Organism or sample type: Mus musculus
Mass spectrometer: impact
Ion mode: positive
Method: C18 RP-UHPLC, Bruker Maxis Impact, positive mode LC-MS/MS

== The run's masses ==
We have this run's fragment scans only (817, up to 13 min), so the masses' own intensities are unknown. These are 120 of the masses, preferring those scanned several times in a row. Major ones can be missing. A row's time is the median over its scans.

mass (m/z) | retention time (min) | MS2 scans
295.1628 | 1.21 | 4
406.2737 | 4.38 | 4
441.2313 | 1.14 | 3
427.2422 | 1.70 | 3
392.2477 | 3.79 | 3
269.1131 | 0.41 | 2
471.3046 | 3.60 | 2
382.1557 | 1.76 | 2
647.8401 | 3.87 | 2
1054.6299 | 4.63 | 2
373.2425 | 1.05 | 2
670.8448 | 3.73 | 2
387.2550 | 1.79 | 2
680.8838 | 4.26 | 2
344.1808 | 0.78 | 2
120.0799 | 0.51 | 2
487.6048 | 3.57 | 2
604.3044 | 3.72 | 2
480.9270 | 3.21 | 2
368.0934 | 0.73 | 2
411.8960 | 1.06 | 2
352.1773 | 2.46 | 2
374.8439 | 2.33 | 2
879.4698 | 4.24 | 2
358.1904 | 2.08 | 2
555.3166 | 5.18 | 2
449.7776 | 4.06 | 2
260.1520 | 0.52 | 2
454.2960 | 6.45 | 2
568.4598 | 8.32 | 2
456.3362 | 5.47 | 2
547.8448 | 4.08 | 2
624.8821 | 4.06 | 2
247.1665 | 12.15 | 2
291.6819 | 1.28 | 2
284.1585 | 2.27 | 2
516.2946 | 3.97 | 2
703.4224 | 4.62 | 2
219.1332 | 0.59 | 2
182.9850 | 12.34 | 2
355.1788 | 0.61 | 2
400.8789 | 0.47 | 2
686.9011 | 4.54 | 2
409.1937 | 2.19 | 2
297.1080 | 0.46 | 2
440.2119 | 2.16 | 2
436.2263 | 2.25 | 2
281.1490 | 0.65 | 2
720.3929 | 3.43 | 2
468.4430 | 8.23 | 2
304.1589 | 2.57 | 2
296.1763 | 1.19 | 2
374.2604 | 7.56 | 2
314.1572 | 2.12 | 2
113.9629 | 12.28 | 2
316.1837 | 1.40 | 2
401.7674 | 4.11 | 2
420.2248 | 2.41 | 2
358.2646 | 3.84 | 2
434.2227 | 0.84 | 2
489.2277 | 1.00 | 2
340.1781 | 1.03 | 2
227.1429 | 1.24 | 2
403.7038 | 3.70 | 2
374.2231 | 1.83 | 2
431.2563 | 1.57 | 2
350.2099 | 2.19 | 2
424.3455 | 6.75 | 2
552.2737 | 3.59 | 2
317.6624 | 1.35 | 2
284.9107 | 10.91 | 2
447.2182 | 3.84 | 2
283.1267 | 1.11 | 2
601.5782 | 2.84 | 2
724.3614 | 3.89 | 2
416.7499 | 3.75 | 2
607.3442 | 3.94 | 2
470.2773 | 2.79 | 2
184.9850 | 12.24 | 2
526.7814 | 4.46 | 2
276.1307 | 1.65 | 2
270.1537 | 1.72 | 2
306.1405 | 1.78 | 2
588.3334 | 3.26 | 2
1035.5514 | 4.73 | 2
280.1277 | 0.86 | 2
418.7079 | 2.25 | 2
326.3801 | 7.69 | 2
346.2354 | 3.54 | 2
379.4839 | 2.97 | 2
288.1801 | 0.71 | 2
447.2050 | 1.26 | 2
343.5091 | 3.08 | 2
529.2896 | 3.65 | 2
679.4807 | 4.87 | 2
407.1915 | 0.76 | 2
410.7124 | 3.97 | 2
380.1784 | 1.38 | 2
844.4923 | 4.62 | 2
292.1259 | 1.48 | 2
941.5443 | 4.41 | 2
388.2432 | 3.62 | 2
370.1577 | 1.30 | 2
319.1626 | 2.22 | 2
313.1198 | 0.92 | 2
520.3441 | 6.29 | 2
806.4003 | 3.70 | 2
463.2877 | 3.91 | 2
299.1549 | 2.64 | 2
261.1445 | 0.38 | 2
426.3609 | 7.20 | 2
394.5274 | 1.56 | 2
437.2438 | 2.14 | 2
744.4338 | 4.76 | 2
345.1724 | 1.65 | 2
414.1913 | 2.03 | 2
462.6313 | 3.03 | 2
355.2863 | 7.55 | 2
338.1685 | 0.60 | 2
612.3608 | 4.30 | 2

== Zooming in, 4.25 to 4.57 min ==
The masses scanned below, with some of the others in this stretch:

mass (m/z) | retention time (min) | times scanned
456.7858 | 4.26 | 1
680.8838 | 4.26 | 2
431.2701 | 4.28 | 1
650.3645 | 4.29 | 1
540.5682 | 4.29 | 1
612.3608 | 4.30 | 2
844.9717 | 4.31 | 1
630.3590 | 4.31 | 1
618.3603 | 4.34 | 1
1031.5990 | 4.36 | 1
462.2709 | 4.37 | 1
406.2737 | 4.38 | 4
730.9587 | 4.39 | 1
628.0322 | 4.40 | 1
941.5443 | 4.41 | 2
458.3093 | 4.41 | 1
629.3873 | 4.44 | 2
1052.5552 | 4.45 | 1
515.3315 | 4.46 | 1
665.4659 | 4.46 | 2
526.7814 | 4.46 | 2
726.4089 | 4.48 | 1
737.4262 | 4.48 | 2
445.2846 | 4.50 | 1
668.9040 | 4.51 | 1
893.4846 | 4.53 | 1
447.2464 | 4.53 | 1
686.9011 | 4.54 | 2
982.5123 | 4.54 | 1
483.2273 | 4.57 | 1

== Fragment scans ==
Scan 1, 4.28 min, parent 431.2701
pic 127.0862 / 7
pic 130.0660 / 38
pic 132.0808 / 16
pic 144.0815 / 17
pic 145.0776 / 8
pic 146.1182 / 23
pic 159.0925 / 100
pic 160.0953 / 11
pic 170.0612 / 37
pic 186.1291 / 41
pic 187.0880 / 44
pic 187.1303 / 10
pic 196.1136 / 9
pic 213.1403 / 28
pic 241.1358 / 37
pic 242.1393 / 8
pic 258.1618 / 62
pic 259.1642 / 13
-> Likely formula C23H34N4O4 ([M+H]+, ion C23H35N4O4+). Confidence 0.75.
Annotated peaks: 258.1618 C15H20N3O+; 241.1358 C15H17N2O+; 213.1403 C14H17N2+; 196.1136 C14H14N+; 187.0880 C11H11N2O+; 186.1291 C13H16N+; 170.0612 C11H8NO+; 159.0925 C10H11N2+; 146.1182 C7H16NO2+; 144.0815 C10H10N+; 132.0808 C9H10N+; 130.0660 C9H8N+; 127.0862 C6H11N2O+

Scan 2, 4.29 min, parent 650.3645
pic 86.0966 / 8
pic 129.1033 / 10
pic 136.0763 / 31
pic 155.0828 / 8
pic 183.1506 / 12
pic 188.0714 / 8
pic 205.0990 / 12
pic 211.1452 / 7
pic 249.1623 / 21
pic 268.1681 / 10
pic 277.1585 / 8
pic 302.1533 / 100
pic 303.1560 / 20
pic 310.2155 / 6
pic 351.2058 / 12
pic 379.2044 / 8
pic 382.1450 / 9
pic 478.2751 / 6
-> By mass alone: 86.0966 C5H12N+. No confident formula. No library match.

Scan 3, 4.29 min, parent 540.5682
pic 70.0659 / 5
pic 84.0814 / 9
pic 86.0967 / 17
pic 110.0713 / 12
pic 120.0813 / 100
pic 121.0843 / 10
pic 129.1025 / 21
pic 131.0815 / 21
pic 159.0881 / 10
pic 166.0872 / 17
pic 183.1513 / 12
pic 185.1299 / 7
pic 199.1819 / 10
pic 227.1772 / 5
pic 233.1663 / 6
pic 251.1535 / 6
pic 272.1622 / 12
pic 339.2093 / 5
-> By mass alone: 131.0815 C5H11N2O2+, 86.0967 C5H12N+, 84.0814 C5H10N+, 70.0659 C4H8N+. No confident formula. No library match.

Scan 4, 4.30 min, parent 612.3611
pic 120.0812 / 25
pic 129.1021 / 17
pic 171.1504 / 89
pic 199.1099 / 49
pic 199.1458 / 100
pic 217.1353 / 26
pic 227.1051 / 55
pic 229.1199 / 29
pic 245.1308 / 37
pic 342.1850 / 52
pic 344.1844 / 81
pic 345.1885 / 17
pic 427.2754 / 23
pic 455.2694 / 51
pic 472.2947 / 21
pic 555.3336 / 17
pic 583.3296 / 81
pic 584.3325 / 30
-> By mass alone: 171.1504 C9H19N2O+. No confident formula. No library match.

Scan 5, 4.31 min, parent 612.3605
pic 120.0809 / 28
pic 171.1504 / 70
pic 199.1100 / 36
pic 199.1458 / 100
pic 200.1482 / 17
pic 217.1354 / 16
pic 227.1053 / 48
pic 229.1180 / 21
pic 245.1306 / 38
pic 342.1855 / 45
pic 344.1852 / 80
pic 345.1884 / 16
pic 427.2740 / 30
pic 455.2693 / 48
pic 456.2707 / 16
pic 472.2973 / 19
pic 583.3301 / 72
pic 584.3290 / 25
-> Losses from the precursor: C2H4 to 584.3290. By mass alone: 171.1504 C9H19N2O+. No confident formula. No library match.

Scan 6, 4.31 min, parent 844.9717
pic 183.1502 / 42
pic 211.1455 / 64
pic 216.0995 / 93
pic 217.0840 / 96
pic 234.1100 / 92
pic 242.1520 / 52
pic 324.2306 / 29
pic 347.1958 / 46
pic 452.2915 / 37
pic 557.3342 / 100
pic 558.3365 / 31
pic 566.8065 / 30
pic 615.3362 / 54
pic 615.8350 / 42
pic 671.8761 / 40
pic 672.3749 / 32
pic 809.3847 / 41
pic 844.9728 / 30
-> No confident formula. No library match.

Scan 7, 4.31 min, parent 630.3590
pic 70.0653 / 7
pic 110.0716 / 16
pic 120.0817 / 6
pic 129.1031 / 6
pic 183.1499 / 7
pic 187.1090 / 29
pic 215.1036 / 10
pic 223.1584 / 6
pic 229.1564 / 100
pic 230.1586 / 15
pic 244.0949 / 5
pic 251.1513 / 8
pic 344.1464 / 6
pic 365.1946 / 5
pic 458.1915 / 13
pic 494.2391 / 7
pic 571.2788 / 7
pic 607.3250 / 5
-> By mass alone: 70.0653 C4H8N+. No confident formula. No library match.

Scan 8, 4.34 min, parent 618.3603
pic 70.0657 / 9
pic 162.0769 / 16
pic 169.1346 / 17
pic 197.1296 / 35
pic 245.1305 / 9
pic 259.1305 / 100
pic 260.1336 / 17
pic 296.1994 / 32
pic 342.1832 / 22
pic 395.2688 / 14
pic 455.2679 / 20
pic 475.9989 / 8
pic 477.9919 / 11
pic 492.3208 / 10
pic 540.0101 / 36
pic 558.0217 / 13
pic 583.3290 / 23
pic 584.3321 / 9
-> By mass alone: 169.1346 C9H17N2O+, 70.0657 C4H8N+. No confident formula. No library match.

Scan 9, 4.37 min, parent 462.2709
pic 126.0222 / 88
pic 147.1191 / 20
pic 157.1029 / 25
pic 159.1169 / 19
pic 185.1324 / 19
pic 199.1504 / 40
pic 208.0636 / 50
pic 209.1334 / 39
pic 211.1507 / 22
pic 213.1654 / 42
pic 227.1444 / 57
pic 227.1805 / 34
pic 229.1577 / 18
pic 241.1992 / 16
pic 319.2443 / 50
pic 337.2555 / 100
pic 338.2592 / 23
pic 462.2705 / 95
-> Tentative composition C26H40NO4S+. Confidence 0.64.
Annotated peaks: 462.2705 C26H40NO4S+ (precursor); 241.1992 C15H29S+; 229.1577 C16H21O+; 227.1805 C17H23+; 227.1444 C16H19O+; 213.1654 C16H21+; 211.1507 C13H23S+; 209.1334 C16H17+; 208.0636 C7H14NO4S+; 185.1324 C14H17+; 159.1169 C12H15+; 126.0222 C2H8NO3S+

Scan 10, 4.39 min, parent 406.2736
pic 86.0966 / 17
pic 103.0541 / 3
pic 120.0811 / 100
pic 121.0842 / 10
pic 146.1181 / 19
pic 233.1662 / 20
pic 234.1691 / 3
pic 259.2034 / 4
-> Likely formula C22H35N3O4 ([M+H]+, ion C22H36N3O4+). Confidence 0.98. Class: Polypeptides.
Annotated peaks: 259.2034 C13H27N2O3+; 233.1662 C14H21N2O+; 146.1181 C7H16NO2+; 86.0966 C5H12N+

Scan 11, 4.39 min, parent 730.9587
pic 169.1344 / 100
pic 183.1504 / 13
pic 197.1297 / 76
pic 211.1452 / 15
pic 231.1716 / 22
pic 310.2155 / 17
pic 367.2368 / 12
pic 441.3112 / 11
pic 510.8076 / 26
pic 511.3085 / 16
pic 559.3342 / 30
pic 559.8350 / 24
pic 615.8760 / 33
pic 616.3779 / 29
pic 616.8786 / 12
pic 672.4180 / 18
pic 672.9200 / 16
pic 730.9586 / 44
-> No confident formula. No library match.

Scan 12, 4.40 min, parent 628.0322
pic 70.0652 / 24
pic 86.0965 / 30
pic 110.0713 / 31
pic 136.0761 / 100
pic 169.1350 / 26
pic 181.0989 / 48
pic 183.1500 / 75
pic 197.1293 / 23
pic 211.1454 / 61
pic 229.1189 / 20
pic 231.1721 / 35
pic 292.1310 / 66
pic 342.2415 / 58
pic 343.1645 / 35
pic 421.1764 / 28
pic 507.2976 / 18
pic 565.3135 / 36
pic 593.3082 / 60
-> By mass alone: 169.1350 C9H17N2O+, 86.0965 C5H12N+, 70.0652 C4H8N+. No confident formula. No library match.

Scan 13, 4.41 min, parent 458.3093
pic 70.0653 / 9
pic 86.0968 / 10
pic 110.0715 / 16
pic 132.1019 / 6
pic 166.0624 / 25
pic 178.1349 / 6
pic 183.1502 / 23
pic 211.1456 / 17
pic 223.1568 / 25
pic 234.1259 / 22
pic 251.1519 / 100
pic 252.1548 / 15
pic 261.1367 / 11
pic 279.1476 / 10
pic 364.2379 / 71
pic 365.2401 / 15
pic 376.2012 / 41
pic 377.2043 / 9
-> By mass alone: 86.0968 C5H12N+, 70.0653 C4H8N+. No confident formula. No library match.

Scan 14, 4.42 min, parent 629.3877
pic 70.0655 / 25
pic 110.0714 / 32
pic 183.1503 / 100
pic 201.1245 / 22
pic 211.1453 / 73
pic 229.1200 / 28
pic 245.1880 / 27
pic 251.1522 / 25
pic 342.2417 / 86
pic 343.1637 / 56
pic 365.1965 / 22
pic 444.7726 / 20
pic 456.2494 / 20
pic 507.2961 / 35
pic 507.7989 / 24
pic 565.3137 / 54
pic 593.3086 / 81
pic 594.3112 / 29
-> By mass alone: 70.0655 C4H8N+. No confident formula. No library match.

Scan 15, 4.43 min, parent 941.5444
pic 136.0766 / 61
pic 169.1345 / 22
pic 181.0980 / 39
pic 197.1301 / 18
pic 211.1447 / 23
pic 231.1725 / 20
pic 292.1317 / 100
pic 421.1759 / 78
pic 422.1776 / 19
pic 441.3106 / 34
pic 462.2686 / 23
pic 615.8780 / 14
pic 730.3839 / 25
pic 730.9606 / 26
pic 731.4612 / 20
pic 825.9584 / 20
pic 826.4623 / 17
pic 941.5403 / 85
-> By mass alone: 169.1345 C9H17N2O+, 136.0766 C8H10NO+. No confident formula. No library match.

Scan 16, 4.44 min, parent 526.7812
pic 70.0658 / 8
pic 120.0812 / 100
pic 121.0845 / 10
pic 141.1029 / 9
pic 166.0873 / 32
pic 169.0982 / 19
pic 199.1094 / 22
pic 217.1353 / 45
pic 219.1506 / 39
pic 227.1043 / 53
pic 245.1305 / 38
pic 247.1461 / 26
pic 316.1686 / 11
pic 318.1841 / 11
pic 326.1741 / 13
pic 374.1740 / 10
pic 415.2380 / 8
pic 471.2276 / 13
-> By mass alone: 70.0658 C4H8N+. No confident formula. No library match.

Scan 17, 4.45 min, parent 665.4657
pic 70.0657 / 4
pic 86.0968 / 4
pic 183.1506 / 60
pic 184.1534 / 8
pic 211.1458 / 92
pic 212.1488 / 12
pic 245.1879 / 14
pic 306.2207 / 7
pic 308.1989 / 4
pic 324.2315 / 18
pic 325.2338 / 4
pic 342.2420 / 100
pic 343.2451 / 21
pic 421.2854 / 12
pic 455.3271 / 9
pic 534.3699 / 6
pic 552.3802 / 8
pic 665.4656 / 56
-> Likely formula C34H60N6O7 ([M+H]+, ion C34H61N6O7+). Confidence 0.79. Class: Carboxylic acids and derivatives.
Annotated peaks: 665.4656 C34H61N6O7+ (precursor); 421.2854 C24H39NO5+•; 306.2207 C22H28N+; 245.1879 C12H25N2O3+; 211.1458 C11H19N2O2+; 183.1506 C10H19N2O+; 70.0657 C4H8N+

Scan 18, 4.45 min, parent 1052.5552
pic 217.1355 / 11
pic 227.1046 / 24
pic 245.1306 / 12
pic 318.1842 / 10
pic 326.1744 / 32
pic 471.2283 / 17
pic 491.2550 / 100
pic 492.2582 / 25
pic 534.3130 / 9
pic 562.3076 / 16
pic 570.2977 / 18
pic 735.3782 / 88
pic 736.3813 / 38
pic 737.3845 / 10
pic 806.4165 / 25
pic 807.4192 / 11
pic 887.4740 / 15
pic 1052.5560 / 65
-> Tentatively CC(NC(=O)C(NC(=O)C(N)Cc1ccccc1)C(C)C)C(=O)N1CCCC1C(=O)NC(Cc1ccccc1)C(=O)N1CCCC1C(=O)NC(CCC(=O)O)C(=O)NC(C(=O)NC(Cc1ccccc1)C(=O)O)C(C)C or a related isomer (C55H73N9O12, [M+H]+). Confidence 0.67. Class: Carboxylic acids and derivatives.
Annotated peaks: 1052.5560 C55H74N9O12+ (precursor); 217.1355 C13H17N2O+

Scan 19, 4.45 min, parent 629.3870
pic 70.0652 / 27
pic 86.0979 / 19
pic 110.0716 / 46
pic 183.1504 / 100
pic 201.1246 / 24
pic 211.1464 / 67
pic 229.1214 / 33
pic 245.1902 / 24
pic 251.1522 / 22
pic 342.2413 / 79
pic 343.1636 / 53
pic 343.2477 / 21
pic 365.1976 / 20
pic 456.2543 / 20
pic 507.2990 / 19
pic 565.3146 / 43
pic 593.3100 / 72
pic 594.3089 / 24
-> Tentative composition C29H53N6O9+. This spectrum alone may not be enough to confirm it. Confidence 0.55.
Annotated peaks: 565.3146 C27H43N5O8+•; 365.1976 C20H29O6+; 245.1902 C17H25O+; 201.1246 C9H17N2O3+; 183.1504 C10H19N2O+; 110.0716 C5H8N3+; 70.0652 C4H8N+

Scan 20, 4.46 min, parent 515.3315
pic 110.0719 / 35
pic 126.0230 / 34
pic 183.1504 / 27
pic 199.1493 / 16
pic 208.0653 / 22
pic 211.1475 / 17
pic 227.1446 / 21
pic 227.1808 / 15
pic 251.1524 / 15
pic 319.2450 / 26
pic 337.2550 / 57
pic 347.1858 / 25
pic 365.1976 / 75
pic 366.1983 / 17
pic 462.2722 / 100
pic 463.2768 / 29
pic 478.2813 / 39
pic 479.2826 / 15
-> No confident formula. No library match.

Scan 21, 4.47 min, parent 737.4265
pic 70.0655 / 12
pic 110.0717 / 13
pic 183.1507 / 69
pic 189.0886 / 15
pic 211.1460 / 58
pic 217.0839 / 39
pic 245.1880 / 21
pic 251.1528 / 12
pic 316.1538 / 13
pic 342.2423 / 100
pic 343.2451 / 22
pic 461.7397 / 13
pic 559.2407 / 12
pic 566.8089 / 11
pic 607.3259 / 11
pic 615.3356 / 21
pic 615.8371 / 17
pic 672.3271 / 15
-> By mass alone: 70.0655 C4H8N+. No confident formula. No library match.

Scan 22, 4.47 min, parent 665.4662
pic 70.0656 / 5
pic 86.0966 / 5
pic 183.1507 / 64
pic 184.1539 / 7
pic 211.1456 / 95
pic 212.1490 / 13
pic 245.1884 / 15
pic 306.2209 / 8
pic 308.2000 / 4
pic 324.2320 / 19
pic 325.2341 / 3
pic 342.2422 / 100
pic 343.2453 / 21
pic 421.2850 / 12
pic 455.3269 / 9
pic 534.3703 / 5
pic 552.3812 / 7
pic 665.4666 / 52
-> Likely formula C34H60N6O7 ([M+H]+, ion C34H61N6O7+). This scan alone may not settle the call. Confidence 0.77.
Annotated peaks: 665.4666 C34H61N6O7+ (precursor); 552.3812 C33H50N3O4+; 534.3703 C33H48N3O3+; 421.2850 C24H39NO5+•; 324.2320 C22H30NO+; 306.2209 C22H28N+; 245.1884 C15H23N3+•; 211.1456 C11H19N2O2+; 183.1507 C10H19N2O+; 86.0966 C5H12N+; 70.0656 C4H8N+

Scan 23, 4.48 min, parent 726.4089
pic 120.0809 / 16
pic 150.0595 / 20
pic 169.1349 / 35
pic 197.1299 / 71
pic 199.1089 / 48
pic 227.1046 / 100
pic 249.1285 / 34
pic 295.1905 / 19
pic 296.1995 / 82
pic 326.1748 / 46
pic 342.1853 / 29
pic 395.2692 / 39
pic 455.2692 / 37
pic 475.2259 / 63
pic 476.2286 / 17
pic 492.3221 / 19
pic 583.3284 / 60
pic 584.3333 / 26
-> By mass alone: 169.1349 C9H17N2O+. No confident formula. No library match.

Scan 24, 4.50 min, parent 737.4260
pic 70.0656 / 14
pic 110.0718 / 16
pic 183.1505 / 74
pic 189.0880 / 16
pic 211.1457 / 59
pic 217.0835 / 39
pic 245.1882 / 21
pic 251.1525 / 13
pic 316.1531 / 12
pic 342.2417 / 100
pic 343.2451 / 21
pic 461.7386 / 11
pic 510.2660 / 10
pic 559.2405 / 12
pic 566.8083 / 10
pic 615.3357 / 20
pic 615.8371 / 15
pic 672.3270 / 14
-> By mass alone: 70.0656 C4H8N+. No confident formula. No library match.

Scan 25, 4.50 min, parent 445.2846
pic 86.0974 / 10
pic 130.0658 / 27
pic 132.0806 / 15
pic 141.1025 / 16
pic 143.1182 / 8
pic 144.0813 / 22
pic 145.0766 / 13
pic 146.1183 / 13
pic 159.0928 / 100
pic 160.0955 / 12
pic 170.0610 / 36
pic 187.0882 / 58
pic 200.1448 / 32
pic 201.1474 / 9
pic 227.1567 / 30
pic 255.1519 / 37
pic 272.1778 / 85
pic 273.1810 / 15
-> Likely formula C24H36N4O4 ([M+H]+, ion C24H37N4O4+). Confidence 0.96.
Annotated peaks: 200.1448 C14H18N+; 187.0882 C11H11N2O+; 170.0610 C11H8NO+; 159.0928 C10H11N2+; 146.1183 C7H16NO2+; 145.0766 C9H9N2+; 144.0813 C10H10N+; 143.1182 C7H15N2O+; 141.1025 C7H13N2O+; 132.0806 C9H10N+; 130.0658 C9H8N+; 86.0974 C5H12N+

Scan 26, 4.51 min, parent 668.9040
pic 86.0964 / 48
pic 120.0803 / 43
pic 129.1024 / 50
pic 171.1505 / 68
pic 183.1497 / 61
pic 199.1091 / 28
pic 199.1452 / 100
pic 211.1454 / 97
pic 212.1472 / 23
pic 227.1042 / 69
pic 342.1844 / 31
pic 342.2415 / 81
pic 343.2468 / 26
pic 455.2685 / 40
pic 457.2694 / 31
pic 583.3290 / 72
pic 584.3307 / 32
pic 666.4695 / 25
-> By mass alone: 171.1505 C9H19N2O+, 86.0964 C5H12N+. No confident formula. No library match.

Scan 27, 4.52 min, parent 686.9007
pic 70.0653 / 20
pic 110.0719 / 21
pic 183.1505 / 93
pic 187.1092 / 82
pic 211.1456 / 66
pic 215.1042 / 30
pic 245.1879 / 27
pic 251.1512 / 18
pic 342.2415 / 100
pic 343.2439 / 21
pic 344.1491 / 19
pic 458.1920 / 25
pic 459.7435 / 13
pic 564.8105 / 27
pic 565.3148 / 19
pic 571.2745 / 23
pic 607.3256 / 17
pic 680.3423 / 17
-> By mass alone: 70.0653 C4H8N+. No confident formula. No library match.

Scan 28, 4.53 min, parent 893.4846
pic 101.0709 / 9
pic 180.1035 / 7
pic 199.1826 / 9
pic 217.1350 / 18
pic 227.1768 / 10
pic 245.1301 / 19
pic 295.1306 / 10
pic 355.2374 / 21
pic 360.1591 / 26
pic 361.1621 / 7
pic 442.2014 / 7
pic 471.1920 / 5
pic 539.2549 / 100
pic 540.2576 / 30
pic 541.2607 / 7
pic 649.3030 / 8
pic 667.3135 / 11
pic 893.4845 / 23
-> Tentative composition C45H65N8O11+. Another ion of the same compound would help confirm this. Confidence 0.56.
Annotated peaks: 893.4845 C45H65N8O11+ (precursor); 245.1301 C14H17N2O2+; 227.1768 C12H23N2O2+; 217.1350 C13H17N2O+; 180.1035 C10H14NO2+; 101.0709 C4H9N2O+

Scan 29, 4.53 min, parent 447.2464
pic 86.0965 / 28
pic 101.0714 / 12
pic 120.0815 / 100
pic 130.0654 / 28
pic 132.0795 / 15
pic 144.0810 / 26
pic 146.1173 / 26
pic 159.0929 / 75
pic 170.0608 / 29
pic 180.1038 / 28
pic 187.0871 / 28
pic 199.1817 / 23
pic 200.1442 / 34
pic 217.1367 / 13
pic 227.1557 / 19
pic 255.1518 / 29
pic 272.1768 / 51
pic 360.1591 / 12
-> By mass alone: 144.0810 C10H10N+, 130.0654 C9H8N+, 101.0714 C4H9N2O+, 86.0965 C5H12N+. No confident formula. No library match.

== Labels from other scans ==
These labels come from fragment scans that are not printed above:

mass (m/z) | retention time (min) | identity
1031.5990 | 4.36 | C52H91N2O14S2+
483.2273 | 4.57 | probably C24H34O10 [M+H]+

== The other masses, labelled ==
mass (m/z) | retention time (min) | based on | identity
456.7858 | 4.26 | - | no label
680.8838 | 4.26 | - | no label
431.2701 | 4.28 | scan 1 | probably C23H34N4O4 [M+H]+
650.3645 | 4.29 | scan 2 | no label
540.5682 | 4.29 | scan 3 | no label
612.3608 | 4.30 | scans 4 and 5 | no label
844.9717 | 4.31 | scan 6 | no label
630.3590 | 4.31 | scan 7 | no label
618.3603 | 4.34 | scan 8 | no label
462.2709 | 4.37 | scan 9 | tentatively C26H40NO4S+
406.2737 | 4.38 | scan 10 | probably C22H35N3O4 [M+H]+
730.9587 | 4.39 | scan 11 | no label
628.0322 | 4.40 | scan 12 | no label
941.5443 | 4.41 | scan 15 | no label
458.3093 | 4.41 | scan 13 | no label
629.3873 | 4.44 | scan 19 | tentatively C29H53N6O9+
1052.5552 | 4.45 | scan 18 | tentatively CC(NC(=O)C(NC(=O)C(N)Cc1ccccc1)C(C)C)C(=O)N1CCCC1C(=O)NC(Cc1ccccc1)C(=O)N1CCCC1C(=O)NC(CCC(=O)O)C(=O)NC(C(=O)NC(Cc1ccccc1)C(=O)O)C(C)C or an isomer, C55H73N9O12 [M+H]+
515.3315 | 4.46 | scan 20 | no label
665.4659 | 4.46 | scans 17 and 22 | probably C34H60N6O7 [M+H]+
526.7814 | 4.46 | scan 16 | no label
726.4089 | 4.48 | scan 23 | no label
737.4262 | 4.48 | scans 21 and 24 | no label
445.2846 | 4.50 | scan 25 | probably C24H36N4O4 [M+H]+
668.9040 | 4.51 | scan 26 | no label
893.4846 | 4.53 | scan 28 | tentatively C45H65N8O11+
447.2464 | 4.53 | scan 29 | no label
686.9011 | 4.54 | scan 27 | no label
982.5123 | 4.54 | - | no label